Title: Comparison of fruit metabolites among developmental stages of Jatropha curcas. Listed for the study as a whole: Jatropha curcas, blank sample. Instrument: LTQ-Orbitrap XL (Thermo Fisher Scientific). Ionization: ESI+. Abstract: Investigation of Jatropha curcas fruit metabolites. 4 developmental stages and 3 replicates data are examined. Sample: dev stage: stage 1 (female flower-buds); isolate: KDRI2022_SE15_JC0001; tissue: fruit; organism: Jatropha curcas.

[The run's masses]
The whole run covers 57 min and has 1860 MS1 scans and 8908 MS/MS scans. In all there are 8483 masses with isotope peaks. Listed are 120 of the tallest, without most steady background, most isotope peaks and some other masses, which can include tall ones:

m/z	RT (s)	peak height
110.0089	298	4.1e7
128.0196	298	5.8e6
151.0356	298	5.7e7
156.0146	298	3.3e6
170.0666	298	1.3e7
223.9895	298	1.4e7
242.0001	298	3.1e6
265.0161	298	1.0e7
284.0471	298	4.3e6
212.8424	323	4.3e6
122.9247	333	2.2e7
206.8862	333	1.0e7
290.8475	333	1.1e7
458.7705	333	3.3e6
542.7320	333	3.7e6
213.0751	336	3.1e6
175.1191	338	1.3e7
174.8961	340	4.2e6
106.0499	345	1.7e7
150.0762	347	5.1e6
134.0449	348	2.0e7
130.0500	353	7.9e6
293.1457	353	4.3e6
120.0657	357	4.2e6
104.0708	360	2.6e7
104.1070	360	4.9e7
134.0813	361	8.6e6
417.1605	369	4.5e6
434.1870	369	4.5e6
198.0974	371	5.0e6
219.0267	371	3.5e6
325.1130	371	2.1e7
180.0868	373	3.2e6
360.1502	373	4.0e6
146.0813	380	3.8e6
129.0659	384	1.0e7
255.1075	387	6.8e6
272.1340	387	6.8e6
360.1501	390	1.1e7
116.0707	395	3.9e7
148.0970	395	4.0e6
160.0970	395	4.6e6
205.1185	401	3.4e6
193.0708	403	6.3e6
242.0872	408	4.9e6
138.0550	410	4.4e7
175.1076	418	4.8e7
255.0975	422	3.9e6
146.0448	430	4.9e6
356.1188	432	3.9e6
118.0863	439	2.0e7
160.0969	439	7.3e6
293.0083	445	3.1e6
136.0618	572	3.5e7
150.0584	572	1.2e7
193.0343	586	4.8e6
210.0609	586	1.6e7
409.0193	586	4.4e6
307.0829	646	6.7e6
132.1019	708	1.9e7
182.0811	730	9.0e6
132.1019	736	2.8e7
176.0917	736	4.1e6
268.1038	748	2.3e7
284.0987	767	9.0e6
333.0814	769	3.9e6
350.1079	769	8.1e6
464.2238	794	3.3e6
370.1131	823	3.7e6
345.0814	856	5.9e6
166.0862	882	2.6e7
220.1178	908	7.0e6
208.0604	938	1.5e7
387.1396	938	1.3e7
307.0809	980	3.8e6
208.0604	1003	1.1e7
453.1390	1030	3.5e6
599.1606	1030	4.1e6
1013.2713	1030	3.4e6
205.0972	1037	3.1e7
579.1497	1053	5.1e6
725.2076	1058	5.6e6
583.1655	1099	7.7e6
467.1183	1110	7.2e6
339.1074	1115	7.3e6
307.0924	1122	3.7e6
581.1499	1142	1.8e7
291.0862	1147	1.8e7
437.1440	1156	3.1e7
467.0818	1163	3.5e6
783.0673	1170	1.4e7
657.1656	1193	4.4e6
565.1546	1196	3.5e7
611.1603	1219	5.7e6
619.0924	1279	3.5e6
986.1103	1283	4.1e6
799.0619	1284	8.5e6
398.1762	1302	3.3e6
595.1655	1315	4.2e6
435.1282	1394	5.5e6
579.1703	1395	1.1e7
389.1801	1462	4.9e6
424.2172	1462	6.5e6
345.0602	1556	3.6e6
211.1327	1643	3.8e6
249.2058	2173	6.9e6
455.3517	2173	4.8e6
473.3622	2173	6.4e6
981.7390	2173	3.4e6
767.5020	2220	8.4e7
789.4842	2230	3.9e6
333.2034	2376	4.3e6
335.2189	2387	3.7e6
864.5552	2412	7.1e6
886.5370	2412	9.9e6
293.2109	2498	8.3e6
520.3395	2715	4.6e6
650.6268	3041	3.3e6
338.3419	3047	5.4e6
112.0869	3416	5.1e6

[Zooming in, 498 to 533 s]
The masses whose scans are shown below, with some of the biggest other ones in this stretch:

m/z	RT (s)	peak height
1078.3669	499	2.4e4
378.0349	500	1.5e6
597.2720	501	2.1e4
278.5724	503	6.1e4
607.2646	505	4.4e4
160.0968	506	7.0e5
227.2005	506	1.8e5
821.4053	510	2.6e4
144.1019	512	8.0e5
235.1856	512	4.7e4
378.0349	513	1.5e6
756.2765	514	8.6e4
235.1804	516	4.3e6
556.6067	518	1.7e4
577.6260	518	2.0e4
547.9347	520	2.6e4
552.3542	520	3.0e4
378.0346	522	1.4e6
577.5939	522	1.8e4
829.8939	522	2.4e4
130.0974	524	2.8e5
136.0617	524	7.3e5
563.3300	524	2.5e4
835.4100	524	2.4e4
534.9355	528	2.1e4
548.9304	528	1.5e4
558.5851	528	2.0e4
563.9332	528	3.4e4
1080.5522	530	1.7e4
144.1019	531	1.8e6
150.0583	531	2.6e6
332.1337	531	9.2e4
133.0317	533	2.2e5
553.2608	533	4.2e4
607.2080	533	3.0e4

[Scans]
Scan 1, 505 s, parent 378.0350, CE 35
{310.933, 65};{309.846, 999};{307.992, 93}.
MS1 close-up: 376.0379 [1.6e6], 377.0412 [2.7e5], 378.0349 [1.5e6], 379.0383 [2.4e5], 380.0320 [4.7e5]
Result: Likely inorganic or metal-containing ion. This scan alone may not settle the call.

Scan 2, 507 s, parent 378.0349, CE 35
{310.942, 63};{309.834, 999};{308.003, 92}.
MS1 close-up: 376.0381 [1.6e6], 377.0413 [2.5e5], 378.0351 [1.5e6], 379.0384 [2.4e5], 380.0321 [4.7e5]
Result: Likely inorganic or metal-containing ion. This scan alone may not settle the call.

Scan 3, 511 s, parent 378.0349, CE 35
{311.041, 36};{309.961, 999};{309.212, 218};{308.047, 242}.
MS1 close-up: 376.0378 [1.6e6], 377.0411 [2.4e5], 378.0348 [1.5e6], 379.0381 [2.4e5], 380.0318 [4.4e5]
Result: Likely inorganic or metal-containing ion. This scan alone may not settle the call.

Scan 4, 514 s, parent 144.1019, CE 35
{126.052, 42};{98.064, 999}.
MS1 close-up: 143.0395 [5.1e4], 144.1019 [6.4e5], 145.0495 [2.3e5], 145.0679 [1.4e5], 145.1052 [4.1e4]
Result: Composition C7H14NO2+; not identified further. Some main peaks are unassigned, so the spectrum may be mixed.

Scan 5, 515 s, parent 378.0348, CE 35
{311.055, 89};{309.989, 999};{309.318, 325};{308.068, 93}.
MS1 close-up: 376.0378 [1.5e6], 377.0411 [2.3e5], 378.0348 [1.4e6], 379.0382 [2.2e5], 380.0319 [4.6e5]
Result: Likely inorganic or metal-containing ion. This scan alone may not settle the call.

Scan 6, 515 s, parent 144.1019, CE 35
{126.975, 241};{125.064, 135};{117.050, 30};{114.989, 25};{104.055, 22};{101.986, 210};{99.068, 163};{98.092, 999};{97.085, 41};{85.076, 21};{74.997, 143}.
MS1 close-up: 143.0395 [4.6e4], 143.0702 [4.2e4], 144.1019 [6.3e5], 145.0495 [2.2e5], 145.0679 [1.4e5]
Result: Best ion formula, uncertain: C7H14NO2+. Some main peaks are unassigned, so the spectrum may be mixed.

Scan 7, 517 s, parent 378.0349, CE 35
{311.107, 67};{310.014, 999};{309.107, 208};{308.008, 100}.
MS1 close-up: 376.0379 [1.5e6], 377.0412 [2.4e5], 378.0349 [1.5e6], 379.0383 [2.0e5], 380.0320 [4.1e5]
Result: Likely inorganic or metal-containing ion. This scan alone may not settle the call.

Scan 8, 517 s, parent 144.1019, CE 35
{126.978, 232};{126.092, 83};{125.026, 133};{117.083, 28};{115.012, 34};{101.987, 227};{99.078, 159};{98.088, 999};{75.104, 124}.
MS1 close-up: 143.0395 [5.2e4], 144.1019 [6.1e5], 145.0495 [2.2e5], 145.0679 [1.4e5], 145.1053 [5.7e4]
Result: Best ion formula, uncertain: C7H14NO2+. Some main peaks are unassigned, so the spectrum may be mixed.

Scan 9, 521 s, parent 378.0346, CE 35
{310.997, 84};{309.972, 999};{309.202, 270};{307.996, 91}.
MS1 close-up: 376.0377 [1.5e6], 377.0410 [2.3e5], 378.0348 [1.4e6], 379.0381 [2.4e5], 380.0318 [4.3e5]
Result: Likely inorganic or metal-containing ion. This scan alone may not settle the call.

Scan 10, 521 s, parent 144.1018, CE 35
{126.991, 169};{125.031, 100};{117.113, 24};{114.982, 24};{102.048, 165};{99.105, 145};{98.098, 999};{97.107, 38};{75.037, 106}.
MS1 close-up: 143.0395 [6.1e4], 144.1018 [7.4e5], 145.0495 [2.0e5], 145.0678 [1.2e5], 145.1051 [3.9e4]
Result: Best ion formula, uncertain: C7H14NO2+.
Annotated peaks:
98.098 C6H12N+ loss of CH2O2

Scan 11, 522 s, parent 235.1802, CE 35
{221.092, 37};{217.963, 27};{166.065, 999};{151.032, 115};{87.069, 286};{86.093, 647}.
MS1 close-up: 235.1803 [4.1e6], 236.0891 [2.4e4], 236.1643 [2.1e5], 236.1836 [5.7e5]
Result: Best ion formula, uncertain: C14H23N2O+. Some main peaks are unassigned, so the spectrum may be mixed.

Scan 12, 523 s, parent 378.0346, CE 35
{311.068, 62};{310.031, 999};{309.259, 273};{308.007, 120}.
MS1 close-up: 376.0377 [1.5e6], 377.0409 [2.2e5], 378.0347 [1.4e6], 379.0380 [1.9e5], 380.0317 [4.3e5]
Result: Likely inorganic or metal-containing ion. This scan alone may not settle the call.

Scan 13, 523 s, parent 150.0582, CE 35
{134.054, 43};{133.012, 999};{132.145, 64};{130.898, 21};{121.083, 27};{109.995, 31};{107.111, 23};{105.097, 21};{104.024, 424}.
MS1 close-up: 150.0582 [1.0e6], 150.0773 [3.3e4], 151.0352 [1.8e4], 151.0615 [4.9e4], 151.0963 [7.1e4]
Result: Composition C5H12NO2S+; not identified further. This scan alone may not settle the call. Some main peaks are unassigned, so the spectrum may be mixed.

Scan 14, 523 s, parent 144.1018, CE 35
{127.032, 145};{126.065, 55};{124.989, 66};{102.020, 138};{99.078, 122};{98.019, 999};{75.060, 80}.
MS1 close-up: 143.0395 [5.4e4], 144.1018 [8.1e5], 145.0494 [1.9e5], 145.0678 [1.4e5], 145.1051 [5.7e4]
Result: Best ion formula, uncertain: C7H14NO2+. This scan alone may not settle the call. Some main peaks are unassigned, so the spectrum may be mixed.

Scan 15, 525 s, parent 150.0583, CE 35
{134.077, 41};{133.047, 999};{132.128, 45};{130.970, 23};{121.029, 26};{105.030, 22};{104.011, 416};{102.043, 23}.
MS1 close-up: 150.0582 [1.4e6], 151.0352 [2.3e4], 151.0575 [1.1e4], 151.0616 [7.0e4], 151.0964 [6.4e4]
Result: Composition C5H12NO2S+; not identified further. This scan alone may not settle the call. Some main peaks are unassigned, so the spectrum may be mixed.

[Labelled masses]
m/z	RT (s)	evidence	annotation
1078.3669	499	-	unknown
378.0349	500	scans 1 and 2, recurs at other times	probably an inorganic or metal-containing ion (perhaps background, or a peak's tail)
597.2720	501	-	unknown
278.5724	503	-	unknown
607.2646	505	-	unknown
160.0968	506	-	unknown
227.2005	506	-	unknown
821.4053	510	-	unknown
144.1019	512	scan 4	probably C7H14NO2+ (the spectrum may be mixed)
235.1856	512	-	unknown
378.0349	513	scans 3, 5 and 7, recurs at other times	probably an inorganic or metal-containing ion (perhaps background, or a peak's tail)
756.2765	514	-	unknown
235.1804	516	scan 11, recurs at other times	tentatively C14H23N2O+ (the spectrum may be mixed) (perhaps background, or a peak's tail)
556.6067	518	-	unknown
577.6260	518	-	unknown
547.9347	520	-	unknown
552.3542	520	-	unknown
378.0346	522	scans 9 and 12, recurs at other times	probably an inorganic or metal-containing ion (perhaps background, or a peak's tail)
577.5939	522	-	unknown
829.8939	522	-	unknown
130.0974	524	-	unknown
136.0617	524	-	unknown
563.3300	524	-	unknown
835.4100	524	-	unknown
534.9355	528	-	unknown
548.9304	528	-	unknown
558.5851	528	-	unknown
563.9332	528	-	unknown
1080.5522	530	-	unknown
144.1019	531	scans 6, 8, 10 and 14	tentatively C7H14NO2+ (the spectrum may be mixed)
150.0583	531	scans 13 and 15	probably C5H12NO2S+ (the spectrum may be mixed)
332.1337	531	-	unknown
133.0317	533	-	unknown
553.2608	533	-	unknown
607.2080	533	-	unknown